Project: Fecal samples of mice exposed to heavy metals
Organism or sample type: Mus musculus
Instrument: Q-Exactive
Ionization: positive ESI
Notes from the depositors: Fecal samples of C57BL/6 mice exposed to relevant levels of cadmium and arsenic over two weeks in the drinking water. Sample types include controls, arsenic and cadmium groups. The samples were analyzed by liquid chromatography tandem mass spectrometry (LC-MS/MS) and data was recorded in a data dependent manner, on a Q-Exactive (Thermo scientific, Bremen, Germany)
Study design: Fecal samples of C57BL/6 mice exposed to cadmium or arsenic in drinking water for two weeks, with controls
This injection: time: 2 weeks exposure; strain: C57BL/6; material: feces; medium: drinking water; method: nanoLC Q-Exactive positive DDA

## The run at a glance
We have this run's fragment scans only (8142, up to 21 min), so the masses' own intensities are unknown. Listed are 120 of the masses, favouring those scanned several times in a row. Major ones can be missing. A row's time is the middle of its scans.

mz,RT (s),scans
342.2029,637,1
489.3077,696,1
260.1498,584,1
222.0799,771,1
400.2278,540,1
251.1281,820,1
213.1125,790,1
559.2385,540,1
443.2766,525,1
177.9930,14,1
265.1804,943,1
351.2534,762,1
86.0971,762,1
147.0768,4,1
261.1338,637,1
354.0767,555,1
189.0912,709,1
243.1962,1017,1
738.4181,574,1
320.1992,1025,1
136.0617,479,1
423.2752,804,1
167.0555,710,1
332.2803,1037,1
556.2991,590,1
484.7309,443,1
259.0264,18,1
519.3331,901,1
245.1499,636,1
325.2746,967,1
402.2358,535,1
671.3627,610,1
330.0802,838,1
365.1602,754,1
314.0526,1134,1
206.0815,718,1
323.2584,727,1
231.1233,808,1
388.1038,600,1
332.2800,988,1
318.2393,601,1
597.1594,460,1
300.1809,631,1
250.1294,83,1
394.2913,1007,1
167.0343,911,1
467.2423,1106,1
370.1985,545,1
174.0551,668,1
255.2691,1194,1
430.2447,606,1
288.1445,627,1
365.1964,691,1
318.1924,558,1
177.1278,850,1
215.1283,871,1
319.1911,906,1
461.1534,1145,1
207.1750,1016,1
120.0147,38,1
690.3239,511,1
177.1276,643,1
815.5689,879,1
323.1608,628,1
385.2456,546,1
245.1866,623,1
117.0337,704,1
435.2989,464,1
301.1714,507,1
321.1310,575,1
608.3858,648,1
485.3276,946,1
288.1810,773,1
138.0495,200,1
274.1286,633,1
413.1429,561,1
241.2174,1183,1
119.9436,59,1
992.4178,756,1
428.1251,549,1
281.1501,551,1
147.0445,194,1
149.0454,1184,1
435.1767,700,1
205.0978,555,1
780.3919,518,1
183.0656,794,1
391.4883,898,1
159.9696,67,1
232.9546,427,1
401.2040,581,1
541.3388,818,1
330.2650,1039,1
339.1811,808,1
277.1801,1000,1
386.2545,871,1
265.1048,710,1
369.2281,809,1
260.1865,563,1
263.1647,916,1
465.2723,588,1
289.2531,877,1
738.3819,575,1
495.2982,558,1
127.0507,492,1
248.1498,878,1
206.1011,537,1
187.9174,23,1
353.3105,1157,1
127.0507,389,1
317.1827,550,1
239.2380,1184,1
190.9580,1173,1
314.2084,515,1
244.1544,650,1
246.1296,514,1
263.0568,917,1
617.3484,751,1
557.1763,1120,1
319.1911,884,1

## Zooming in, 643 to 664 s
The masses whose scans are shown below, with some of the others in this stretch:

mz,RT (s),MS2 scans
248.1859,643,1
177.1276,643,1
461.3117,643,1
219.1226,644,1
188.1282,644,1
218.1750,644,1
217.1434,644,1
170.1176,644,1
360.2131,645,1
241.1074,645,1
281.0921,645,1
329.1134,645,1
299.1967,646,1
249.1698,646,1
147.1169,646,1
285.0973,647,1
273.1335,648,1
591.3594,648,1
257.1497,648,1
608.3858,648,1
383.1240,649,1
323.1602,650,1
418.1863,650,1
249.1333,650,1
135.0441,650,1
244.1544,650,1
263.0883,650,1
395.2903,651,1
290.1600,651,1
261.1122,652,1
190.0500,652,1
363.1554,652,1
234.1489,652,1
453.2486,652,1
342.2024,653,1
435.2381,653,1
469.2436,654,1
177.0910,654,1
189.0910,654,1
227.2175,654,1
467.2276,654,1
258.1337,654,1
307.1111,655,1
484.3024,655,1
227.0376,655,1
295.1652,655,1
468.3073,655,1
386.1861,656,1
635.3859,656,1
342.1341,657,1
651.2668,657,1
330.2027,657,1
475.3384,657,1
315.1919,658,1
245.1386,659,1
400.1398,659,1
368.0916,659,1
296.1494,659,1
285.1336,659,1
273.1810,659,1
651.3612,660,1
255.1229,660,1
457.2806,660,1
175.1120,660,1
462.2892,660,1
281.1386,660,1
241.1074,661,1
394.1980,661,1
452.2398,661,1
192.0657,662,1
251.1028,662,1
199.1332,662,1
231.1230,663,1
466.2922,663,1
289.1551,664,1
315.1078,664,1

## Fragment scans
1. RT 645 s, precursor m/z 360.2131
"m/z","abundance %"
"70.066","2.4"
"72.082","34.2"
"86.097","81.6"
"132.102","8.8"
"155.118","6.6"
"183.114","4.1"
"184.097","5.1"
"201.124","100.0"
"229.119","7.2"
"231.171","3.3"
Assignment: [M+H]+ of C16H29N3O6; a weak lead is Asp-Ile-Ile, CCC(C)C(NC(=O)C(NC(=O)C(N)CC(=O)O)C(C)CC)C(=O)O or something close to it.
Annotated peaks: 72.082 C4H10N+; 86.097 C5H12N+; 132.102 C6H14NO2+; 155.118 C8H15N2O+; 183.114 C9H15N2O2+; 184.097 C9H14NO3+; 201.124 C9H17N2O3+; 229.119 C10H17N2O4+

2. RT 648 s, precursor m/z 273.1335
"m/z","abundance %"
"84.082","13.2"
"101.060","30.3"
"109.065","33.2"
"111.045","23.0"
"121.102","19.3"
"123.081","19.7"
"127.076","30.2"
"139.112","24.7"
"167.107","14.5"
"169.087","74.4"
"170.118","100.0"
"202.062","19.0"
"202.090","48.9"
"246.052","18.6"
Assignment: Mass differences fit C6H10O4 to 127.076. Low-mass fragments fit 127.076 C7H11O2+, 123.081 C8H11O+, 121.102 C9H13+, 111.045 C6H7O2+, 109.065 C7H9O+, 101.060 C5H9O2+, 84.082 C5H10N+.

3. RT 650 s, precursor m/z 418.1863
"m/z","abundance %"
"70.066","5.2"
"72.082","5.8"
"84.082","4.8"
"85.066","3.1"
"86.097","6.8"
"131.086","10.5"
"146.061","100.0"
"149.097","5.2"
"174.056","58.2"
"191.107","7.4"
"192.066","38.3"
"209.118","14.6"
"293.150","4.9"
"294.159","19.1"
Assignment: Low-mass fragments fit 131.086 C10H11+, 86.097 C5H12N+, 72.082 C4H10N+, 70.066 C4H8N+.

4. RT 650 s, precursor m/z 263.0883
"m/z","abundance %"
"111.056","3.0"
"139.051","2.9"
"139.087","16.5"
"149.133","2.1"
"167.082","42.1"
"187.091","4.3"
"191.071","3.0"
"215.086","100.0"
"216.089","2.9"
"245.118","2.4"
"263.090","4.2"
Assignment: [M+H]+ of C10H18N2O2S2; a weak lead is 3,6-bis(2-methylsulfanylethyl)piperazine-2,5-dione, CSCCC1NC(=O)C(CCSC)NC1=O or something close to it.
Annotated peaks: 139.087 C7H11N2O+; 167.082 C8H11N2O2+; 187.091 C8H15N2OS+ loss of C2H4OS; 215.086 C9H15N2O2S+ loss of CH4S; 263.090 C10H19N2O2S2+ precursor
Chance of each structure for C10H18N2O2S2 [M+H]+: 3,6-bis(2-methylsulfanylethyl)piperazine-2,5-dione, CSCCC1NC(=O)C(CCSC)NC1=O 44%; something else 56%

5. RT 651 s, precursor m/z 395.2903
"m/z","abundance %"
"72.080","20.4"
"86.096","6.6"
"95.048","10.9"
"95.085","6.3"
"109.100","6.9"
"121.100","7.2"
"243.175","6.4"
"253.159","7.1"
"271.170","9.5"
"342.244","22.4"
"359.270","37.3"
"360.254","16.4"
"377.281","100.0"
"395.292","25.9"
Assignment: Candidate ion formulas, none certain: C22H39N2O4+ 0.87. Top candidate: [M+H]+ of C22H38N2O4. Assuming C22H39N2O4+: assigned product ions: 377.281 C22H37N2O3+, 360.254 C22H34NO3+, 359.270 C22H35N2O2+, 342.244 C22H32NO2+, 72.080 C4H10N+. Mass differences fit H2O to 377.281, H2O + NH3 to 360.254, 2 H2O to 359.270.

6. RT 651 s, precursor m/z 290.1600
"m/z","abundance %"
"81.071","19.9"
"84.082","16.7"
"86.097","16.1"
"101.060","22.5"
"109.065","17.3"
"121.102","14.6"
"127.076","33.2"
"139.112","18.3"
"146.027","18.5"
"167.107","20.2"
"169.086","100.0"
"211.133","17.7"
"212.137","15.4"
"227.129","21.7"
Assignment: Best ion formula, uncertain: C13H24NO6+.
Annotated peaks: 81.071 C6H9+; 84.082 C5H10N+; 86.097 C5H12N+; 101.060 C5H9O2+; 109.065 C7H9O+; 121.102 C9H13+; 127.076 C7H11O2+; 139.112 C9H15O+; 167.107 C10H15O2+; 169.086 C9H13O3+; 211.133 C12H19O3+ loss of CH5NO3; 227.129 C12H19O4+ loss of CH5NO2

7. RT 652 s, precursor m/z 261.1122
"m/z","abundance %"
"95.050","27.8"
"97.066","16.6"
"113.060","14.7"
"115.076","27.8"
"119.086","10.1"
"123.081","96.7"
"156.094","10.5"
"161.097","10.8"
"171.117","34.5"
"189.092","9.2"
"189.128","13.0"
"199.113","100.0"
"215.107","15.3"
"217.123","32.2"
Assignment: Best ion formula, uncertain: C15H17O4+. This scan alone may not settle the call.
Annotated peaks: 95.050 C6H7O+; 97.066 C6H9O+; 113.060 C6H9O2+; 115.076 C6H11O2+; 119.086 C9H11+; 123.081 C8H11O+; 156.094 C12H12+•; 161.097 C11H13O+; 171.117 C13H15+ loss of C2H2O4; 189.092 C12H13O2+ loss of C3H4O2; 189.128 C13H17O+ loss of C2O3; 199.113 C14H15O+ loss of CH2O3; 215.107 C14H15O2+ loss of CH2O2; 217.123 C14H17O2+ loss of CO2

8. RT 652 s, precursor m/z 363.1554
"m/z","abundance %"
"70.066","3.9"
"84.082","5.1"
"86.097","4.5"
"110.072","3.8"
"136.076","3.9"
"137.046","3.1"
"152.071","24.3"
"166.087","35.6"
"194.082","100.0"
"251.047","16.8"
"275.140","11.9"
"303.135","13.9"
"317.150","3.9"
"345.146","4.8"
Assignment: Best ion formula, uncertain: C18H23N2O6+.
Annotated peaks: 84.082 C5H10N+; 86.097 C5H12N+; 152.071 C8H10NO2+; 166.087 C9H12NO2+; 194.082 C10H12NO3+; 275.140 C15H19N2O3+ loss of C3H4O3; 303.135 C16H19N2O4+ loss of C2H4O2; 345.146 C18H21N2O5+ loss of H2O

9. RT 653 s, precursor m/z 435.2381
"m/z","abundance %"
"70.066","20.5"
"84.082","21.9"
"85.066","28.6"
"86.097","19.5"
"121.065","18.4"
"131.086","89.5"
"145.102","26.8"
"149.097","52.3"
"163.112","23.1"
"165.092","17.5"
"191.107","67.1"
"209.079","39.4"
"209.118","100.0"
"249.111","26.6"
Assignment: Low-mass fragments fit 145.102 C11H13+, 131.086 C10H11+, 121.065 C8H9O+, 86.097 C5H12N+, 85.066 C5H9O+, 84.082 C5H10N+, 70.066 C4H8N+. Commonly read as 86.097 (leucine or isoleucine immonium), 84.082 (lysine or pipecolate immonium), 70.066 (proline immonium), though other structures fit.

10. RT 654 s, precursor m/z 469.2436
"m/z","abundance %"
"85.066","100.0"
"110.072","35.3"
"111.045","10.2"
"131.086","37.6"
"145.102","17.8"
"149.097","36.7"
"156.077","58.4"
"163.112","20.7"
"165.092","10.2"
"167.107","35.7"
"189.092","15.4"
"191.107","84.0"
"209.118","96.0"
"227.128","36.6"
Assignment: Low-mass fragments fit 156.077 C6H10N3O2+, 145.102 C11H13+, 131.086 C10H11+, 111.045 C6H7O2+, 110.072 C5H8N3+, 85.066 C5H9O+. Commonly read as 110.072 (histidine immonium), though other structures fit.

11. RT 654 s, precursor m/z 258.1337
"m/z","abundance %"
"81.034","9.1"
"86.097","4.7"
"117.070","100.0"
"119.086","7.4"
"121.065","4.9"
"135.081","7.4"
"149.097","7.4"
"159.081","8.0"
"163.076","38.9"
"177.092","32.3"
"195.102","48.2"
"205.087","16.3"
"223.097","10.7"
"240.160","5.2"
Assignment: Composition C12H20NO5+; not identified further.
Annotated peaks: 81.034 C5H5O+; 117.070 C9H9+; 119.086 C9H11+; 121.065 C8H9O+; 135.081 C9H11O+; 149.097 C10H13O+; 159.081 C11H11O+; 163.076 C10H11O2+; 177.092 C11H13O2+; 195.102 C11H15O3+ loss of CH5NO2; 205.087 C12H13O3+ loss of 2 H2O + NH3; 223.097 C12H15O4+ loss of H2O + NH3

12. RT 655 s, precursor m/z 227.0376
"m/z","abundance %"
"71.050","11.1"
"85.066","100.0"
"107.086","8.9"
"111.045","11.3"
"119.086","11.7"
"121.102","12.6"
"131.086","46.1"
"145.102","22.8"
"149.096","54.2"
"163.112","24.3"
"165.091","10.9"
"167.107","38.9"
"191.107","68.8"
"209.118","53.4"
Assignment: Low-mass fragments fit 131.086 C10H11+, 119.086 C9H11+, 111.045 C6H7O2+, 107.086 C8H11+, 85.066 C5H9O+, 71.050 C4H7O+.

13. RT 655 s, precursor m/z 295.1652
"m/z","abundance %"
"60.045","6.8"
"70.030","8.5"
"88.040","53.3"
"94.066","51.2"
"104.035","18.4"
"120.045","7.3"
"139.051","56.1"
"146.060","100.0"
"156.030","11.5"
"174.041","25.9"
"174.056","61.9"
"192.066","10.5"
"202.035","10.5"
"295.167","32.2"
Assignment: Best ion formula, uncertain: C15H23N2O4+. This spectrum alone may not be enough to confirm it.
Annotated peaks: 60.045 C2H6NO+; 70.030 C3H4NO+; 88.040 C3H6NO2+; 94.066 C6H8N+; 104.035 C3H6NO3+; 120.045 C7H6NO+; 139.051 C6H7N2O2+; 146.060 C9H8NO+; 156.030 C6H6NO4+; 192.066 C10H10NO3+; 295.167 C15H23N2O4+ precursor
Chance of each structure for C15H22N2O4 [M+H]+: H-Tyr-Ile-OH, CCC(C)C(NC(=O)C(N)Cc1ccc(O)cc1)C(=O)O 16%; H-Tyr-Leu-OH, CC(C)CC(NC(=O)C(N)Cc1ccc(O)cc1)C(=O)O 6%; something else 78%

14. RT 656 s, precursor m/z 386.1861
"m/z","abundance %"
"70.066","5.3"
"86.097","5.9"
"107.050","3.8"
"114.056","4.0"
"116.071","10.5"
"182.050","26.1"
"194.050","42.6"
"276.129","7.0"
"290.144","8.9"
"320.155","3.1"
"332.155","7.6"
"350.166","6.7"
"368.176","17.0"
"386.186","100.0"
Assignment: Candidate ion formulas, none certain: C15H34NO6P2+ 0.19. Mass differences fit H2O to 368.176, 2 H2O to 350.166, 3 H2O to 332.155. Low-mass fragments fit 116.071 C5H10NO2+, 114.056 C5H8NO2+, 107.050 C7H7O+, 86.097 C5H12N+, 70.066 C4H8N+.

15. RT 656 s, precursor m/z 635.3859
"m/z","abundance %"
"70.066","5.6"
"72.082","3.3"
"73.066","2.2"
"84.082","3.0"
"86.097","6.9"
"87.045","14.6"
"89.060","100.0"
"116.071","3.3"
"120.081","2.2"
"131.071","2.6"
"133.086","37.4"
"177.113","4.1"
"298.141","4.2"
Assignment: Likely HO-PEG14-OH, OCCOCCOCCOCCOCCOCCOCCOCCOCCOCCOCCOCCOCCOCCO (C28H58O15, [M+H]+). Class: Organooxygen compounds.
Annotated peaks: 87.045 C4H7O2+; 89.060 C4H9O2+ (*CCOCCO); 133.086 C6H13O3+ (*CCOCCOCCO); 177.113 C8H17O4+ (*CCOCCOCCOCCO)
Chance of each structure for C28H58O15 [M+H]+: HO-PEG14-OH, OCCOCCOCCOCCOCCOCCOCCOCCOCCOCCOCCOCCOCCOCCO 81%; something else 19%

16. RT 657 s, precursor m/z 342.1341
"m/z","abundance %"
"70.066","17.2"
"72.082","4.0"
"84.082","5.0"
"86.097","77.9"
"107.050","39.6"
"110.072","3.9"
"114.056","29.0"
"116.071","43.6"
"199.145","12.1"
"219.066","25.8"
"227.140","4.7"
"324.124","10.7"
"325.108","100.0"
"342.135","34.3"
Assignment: Best ion formula, uncertain: C19H20NO5+.
Annotated peaks: 70.066 C4H8N+; 72.082 C4H10N+; 84.082 C5H10N+; 86.097 C5H12N+; 107.050 C7H7O+; 114.056 C5H8NO2+; 116.071 C5H10NO2+; 219.066 C12H11O4+; 324.124 C19H18NO4+ loss of H2O; 325.108 C19H17O5+ loss of NH3; 342.135 C19H20NO5+ precursor

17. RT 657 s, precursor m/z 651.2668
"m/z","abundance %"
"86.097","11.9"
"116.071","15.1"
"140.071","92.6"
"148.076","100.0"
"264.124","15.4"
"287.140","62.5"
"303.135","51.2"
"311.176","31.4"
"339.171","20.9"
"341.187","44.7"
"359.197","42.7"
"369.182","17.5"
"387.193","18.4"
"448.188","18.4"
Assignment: C33H39N4O10+; most likely C33H38N4O10 as [M+H]+. No structure assigned.
Annotated peaks: 86.097 C5H12N+; 116.071 C5H10NO2+; 140.071 C7H10NO2+; 148.076 C9H10NO+; 264.124 C14H18NO4+; 287.140 C16H19N2O3+; 303.135 C16H19N2O4+; 311.176 C19H23N2O2+; 339.171 C20H23N2O3+; 341.187 C20H25N2O3+; 359.197 C20H27N2O4+; 369.182 C21H25N2O4+; 387.193 C21H27N2O5+; 448.188 C25H26N3O5+

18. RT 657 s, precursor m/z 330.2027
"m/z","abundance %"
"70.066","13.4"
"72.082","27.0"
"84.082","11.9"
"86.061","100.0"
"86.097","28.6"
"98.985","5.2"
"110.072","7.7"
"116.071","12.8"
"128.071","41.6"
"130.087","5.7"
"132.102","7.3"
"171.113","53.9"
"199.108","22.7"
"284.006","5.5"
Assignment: Candidate ion formulas, none certain: C15H28N3O5+ 0.42. Low-mass fragments fit 128.071 C6H10NO2+, 116.071 C5H10NO2+, 86.097 C5H12N+, 86.061 C4H8NO+, 84.082 C5H10N+, 72.082 C4H10N+, 70.066 C4H8N+. Commonly read as 86.097 (leucine or isoleucine immonium), though other structures fit.

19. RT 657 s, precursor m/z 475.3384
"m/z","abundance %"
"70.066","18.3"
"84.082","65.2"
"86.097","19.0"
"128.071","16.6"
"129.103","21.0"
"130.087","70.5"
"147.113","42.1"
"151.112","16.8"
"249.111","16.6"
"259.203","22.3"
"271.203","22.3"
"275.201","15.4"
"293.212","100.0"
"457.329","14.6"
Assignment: Best ion formula, uncertain: C24H47N2O7+.
Annotated peaks: 70.066 C4H8N+; 84.082 C5H10N+; 86.097 C5H12N+; 128.071 C6H10NO2+; 129.103 C6H13N2O+; 130.087 C6H12NO2+; 147.113 C6H15N2O2+; 151.112 C10H15O+; 249.111 C9H17N2O6+; 259.203 C13H27N2O3+; 271.203 C14H27N2O3+; 457.329 C24H45N2O6+ loss of H2O

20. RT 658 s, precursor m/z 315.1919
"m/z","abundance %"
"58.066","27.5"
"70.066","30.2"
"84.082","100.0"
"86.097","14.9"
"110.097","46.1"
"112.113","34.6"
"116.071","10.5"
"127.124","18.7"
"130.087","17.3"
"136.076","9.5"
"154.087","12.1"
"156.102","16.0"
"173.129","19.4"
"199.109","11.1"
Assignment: Best ion formula, uncertain: C15H27N2O5+. This spectrum alone may not be enough to confirm it.
Annotated peaks: 58.066 C3H8N+; 70.066 C4H8N+; 84.082 C5H10N+; 86.097 C5H12N+; 110.097 C7H12N+; 112.113 C7H14N+; 116.071 C5H10NO2+; 127.124 C7H15N2+; 130.087 C6H12NO2+; 136.076 C8H10NO+; 154.087 C8H12NO2+; 156.102 C8H14NO2+; 173.129 C8H17N2O2+; 199.109 C9H15N2O3+

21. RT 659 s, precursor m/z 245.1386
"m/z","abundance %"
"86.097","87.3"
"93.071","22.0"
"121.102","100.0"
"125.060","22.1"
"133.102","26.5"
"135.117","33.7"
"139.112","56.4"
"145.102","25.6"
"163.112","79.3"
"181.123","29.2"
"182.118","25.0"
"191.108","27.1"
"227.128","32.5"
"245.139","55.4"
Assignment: Mass differences fit H2O to 227.128, 3 H2O to 191.108, CH2O2 + H2O to 181.123. Low-mass fragments fit 135.117 C10H15+, 125.060 C7H9O2+, 121.102 C9H13+, 93.071 C7H9+, 86.097 C5H12N+. Commonly read as 86.097 (leucine or isoleucine immonium), though other structures fit.

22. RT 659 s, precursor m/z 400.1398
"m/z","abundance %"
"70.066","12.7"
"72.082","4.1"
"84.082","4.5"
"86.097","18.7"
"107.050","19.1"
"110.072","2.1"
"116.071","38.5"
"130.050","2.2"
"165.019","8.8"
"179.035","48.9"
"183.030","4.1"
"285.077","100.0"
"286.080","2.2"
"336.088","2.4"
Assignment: Composition C21H22NO7+; not identified further.
Annotated peaks: 70.066 C4H8N+; 72.082 C4H10N+; 84.082 C5H10N+; 86.097 C5H12N+; 107.050 C7H7O+; 116.071 C5H10NO2+; 165.019 C8H5O4+; 179.035 C9H7O4+; 183.030 C8H7O5+; 285.077 C16H13O5+

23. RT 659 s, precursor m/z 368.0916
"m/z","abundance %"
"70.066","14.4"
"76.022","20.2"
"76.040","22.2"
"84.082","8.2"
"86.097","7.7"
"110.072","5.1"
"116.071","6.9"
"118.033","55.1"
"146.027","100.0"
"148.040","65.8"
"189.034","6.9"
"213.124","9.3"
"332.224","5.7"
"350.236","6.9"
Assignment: C15H18N3O6S+; most likely C15H17N3O6S as [M+H]+. No structure assigned.
Annotated peaks: 70.066 C4H8N+; 76.022 C2H6NS+; 76.040 C2H6NO2+; 84.082 C5H10N+; 86.097 C5H12N+; 110.072 C5H8N3+; 116.071 C5H10NO2+; 118.033 C4H8NOS+; 146.027 C5H8NO2S+; 148.040 C8H6NO2+
Chance of each structure for C15H17N3O6S [M+H]+: CC(=O)NC(CSC(=O)c1ccccc1NC=O)C(=O)NCC(=O)O (in silico) 12%; something else 88%

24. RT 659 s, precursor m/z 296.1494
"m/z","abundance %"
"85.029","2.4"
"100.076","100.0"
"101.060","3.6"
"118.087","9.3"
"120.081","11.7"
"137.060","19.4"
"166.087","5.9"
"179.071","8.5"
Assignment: C15H22NO5+; most likely C15H21NO5 as [M+H]+. No structure assigned.
Annotated peaks: 100.076 C5H10NO+; 118.087 C5H12NO2+; 120.081 C8H10N+; 137.060 C8H9O2+; 166.087 C9H12NO2+; 179.071 C10H11O3+
Chance of each structure for C15H21NO5 [M+H]+: COc1cc(CCC(=O)NC(C(=O)O)C(C)C)ccc1O (in silico) 11%; something else 89%

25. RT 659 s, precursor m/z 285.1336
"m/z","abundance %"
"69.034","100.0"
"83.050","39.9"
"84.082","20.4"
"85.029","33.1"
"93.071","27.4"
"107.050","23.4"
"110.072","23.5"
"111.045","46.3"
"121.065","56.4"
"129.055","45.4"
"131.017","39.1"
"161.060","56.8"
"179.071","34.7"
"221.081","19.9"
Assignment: Low-mass fragments fit 129.055 C6H9O3+, 121.065 C8H9O+, 111.045 C6H7O2+, 110.072 C5H8N3+, 107.050 C7H7O+, 93.071 C7H9+, 85.029 C4H5O2+, 84.082 C5H10N+, 83.050 C5H7O+, 69.034 C4H5O+. Commonly read as 110.072 (histidine immonium), 84.082 (lysine or pipecolate immonium), though other structures fit.

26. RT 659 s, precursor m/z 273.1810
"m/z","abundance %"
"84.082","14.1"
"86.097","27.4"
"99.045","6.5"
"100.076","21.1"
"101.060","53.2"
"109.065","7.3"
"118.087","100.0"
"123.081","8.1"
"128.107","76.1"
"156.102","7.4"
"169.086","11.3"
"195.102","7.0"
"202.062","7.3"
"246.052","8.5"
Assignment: C13H25N2O4+; most likely C13H24N2O4 as [M+H]+. No structure assigned. Class: Carboxylic acids and derivatives. This scan alone may not settle the call.
Annotated peaks: 84.082 C5H10N+; 86.097 C5H12N+; 99.045 C5H7O2+; 100.076 C5H10NO+; 101.060 C5H9O2+; 109.065 C7H9O+; 118.087 C5H12NO2+; 123.081 C8H11O+; 128.107 C7H14NO+; 156.102 C8H14NO2+; 169.086 C9H13O3+; 195.102 C11H15O3+

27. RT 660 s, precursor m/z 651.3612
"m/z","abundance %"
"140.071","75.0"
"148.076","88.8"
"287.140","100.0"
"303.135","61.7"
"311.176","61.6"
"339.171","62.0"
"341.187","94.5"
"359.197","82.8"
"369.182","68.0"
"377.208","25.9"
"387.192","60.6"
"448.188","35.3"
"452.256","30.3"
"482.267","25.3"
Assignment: C32H51N4O10+; most likely C32H50N4O10 as [M+H]+. No structure assigned. This scan alone may not settle the call.
Annotated peaks: 140.071 C7H10NO2+; 148.076 C9H10NO+; 287.140 C16H19N2O3+; 303.135 C16H19N2O4+; 311.176 C19H23N2O2+; 339.171 C20H23N2O3+; 341.187 C20H25N2O3+; 359.197 C20H27N2O4+; 369.182 C21H25N2O4+; 377.208 C20H29N2O5+; 387.192 C21H27N2O5+; 448.188 C22H28N2O8+•
Chance of each structure for C32H50N4O10 [M+H]+: CC(C)CC(NC(=O)C(Cc1ccccc1)NCC(=O)C(O)C(O)C(O)CO)C(=O)NC(CC(C)C)C(=O)N1CCCC1C(=O)O (in silico) 14%; something else 86%

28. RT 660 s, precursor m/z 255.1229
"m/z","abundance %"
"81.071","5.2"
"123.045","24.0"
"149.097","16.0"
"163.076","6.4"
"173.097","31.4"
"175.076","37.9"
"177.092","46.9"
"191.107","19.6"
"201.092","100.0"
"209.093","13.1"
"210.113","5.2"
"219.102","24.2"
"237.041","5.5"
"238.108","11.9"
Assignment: Best ion formula, uncertain: C13H19O5+. This scan alone may not settle the call.
Annotated peaks: 81.071 C6H9+; 123.045 C7H7O2+; 149.097 C10H13O+; 163.076 C10H11O2+ loss of C3H8O3; 173.097 C12H13O+; 175.076 C11H11O2+; 177.092 C11H13O2+ loss of C2H6O3; 191.107 C12H15O2+ loss of CH2O2 + H2O; 201.092 C13H13O2+ loss of 3 H2O; 219.102 C13H15O3+ loss of 2 H2O

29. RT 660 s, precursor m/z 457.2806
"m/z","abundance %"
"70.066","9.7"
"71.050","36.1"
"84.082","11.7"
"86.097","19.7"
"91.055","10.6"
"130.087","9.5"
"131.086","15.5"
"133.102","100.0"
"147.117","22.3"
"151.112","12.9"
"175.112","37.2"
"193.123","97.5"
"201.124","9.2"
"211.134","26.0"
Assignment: Low-mass fragments fit 147.117 C11H15+, 133.102 C10H13+, 131.086 C10H11+, 91.055 C7H7+, 86.097 C5H12N+, 84.082 C5H10N+, 71.050 C4H7O+, 70.066 C4H8N+. Commonly read as 86.097 (leucine or isoleucine immonium), though other structures fit.

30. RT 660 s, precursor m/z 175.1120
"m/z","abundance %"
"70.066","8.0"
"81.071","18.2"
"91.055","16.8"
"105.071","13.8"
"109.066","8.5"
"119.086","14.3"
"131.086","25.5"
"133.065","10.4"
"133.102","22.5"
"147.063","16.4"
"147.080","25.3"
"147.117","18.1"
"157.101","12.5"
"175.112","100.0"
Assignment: Mass differences fit H2O to 157.101, CO to 147.117, C2H4 to 147.080, C2H2O to 133.102. Low-mass fragments fit 157.101 C12H13+, 147.117 C11H15+, 133.102 C10H13+, 131.086 C10H11+, 119.086 C9H11+, 109.066 C7H9O+, 105.071 C8H9+, 91.055 C7H7+, 81.071 C6H9+. Commonly read as 91.055 (benzyl or tropylium), though other structures fit.

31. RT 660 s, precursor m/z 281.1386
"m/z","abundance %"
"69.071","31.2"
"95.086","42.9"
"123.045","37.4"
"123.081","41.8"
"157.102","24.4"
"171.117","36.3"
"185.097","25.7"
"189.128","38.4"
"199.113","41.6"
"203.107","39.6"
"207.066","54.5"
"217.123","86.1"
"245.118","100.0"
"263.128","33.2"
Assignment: Mass differences fit H2O to 263.128, 2 H2O to 245.118, CH2O2 + H2O to 217.123. Low-mass fragments fit 171.117 C13H15+, 157.102 C12H13+, 123.045 C7H7O2+, 95.086 C7H11+, 69.071 C5H9+.

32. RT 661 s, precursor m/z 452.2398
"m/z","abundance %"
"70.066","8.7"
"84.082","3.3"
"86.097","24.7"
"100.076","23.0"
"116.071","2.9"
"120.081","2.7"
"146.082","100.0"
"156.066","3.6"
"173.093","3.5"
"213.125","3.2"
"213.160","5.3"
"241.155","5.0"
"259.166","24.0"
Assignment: C22H34N3O7+; most likely C22H33N3O7 as [M+H]+. No structure assigned. Class: Carboxylic acids and derivatives.
Annotated peaks: 70.066 C4H8N+; 86.097 C5H12N+; 100.076 C5H10NO+; 146.082 C6H12NO3+; 213.160 C11H21N2O2+; 241.155 C12H21N2O3+; 259.166 C12H23N2O4+

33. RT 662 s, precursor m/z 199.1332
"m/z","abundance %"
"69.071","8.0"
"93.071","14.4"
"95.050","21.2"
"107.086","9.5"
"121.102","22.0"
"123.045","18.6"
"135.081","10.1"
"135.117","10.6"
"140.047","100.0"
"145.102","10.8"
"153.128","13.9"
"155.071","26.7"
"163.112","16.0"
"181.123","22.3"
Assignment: C11H19O3+; most likely C11H18O3 as [M+H]+. No structure assigned.
Annotated peaks: 69.071 C5H9+; 93.071 C7H9+; 95.050 C6H7O+; 107.086 C8H11+ loss of C3H8O3; 121.102 C9H13+ loss of C2H6O3; 135.081 C9H11O+; 135.117 C10H15+ loss of CH2O2 + H2O; 145.102 C11H13+ loss of 3 H2O; 153.128 C10H17O+ loss of CH2O2; 155.071 C8H11O3+ loss of C3H8; 163.112 C11H15O+ loss of 2 H2O; 181.123 C11H17O2+ loss of H2O

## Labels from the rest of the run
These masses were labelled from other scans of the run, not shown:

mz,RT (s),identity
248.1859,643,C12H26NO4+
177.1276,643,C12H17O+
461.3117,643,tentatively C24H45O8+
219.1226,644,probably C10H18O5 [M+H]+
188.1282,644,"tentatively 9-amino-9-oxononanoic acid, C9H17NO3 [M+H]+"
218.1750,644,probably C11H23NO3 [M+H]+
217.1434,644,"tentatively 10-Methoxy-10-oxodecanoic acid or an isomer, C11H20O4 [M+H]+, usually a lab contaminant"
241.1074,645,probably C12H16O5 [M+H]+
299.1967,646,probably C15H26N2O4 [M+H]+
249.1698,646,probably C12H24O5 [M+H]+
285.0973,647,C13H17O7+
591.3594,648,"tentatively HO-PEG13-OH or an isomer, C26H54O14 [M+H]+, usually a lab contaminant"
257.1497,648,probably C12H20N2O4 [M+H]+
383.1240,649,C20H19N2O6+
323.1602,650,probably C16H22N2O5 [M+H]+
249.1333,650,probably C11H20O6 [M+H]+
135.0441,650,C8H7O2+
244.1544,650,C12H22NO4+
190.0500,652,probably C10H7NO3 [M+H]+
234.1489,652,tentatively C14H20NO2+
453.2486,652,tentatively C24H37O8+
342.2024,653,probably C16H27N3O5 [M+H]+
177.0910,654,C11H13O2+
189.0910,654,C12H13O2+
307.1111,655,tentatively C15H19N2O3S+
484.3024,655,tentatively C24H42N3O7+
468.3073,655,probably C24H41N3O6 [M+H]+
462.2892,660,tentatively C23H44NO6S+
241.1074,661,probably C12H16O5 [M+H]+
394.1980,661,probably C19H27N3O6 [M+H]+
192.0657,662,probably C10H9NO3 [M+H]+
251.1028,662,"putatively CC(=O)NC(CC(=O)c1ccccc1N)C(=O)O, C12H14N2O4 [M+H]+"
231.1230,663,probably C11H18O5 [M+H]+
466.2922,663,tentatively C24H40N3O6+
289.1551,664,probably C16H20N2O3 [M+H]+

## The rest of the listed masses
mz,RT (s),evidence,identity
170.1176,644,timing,probably [M+H-H2O]+ of the molecule that gives 188.1282 (tentatively 9-amino-9-oxononanoic acid)
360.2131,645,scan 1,"tentatively Asp-Ile-Ile or an isomer, C16H29N3O6 [M+H]+"
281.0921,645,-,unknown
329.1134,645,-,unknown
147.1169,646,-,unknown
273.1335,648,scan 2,unknown
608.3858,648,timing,"probably [M+NH4]+ of the molecule that gives 591.3594 (tentatively HO-PEG13-OH or an isomer), usually a lab contaminant"
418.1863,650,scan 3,unknown
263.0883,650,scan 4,"tentatively 3,6-bis(2-methylsulfanylethyl)piperazine-2,5-dione or an isomer, C10H18N2O2S2 [M+H]+"
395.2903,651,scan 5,unknown
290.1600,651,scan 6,tentatively C13H24NO6+
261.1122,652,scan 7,tentatively C15H17O4+
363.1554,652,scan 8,tentatively C18H23N2O6+
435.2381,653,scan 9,unknown
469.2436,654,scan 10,unknown
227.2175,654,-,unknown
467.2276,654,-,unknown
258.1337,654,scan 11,C12H20NO5+
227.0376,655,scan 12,unknown
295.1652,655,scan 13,tentatively C15H23N2O4+
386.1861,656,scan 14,unknown
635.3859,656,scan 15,"likely HO-PEG14-OH, C28H58O15 [M+H]+, usually a lab contaminant"
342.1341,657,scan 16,tentatively C19H20NO5+
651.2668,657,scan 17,probably C33H38N4O10 [M+H]+
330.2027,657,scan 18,unknown
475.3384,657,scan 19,tentatively C24H47N2O7+
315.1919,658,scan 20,tentatively C15H27N2O5+
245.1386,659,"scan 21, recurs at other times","unknown (perhaps background, or a peak's tail)"
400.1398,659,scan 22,C21H22NO7+
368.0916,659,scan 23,probably C15H17N3O6S [M+H]+
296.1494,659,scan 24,probably C15H21NO5 [M+H]+
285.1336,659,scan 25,unknown
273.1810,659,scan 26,probably C13H24N2O4 [M+H]+
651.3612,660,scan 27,probably C32H50N4O10 [M+H]+
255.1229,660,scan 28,tentatively C13H19O5+
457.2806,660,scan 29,unknown
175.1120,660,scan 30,unknown
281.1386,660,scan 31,unknown
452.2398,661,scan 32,probably C22H33N3O7 [M+H]+
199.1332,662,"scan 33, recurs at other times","probably C11H18O3 [M+H]+ (perhaps background, or a peak's tail)"
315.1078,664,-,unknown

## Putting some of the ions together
- At 644 s, 2 masses probably come from one molecule, tentatively 9-amino-9-oxononanoic acid (C9H17NO3): 188.1282 [M+H]+ and 170.1176 [M+H-H2O]+.
- At 648 s, 2 masses probably come from one molecule, tentatively HO-PEG13-OH or an isomer (C26H54O14), usually a lab contaminant: 591.3594 [M+H]+ and 608.3858 [M+NH4]+.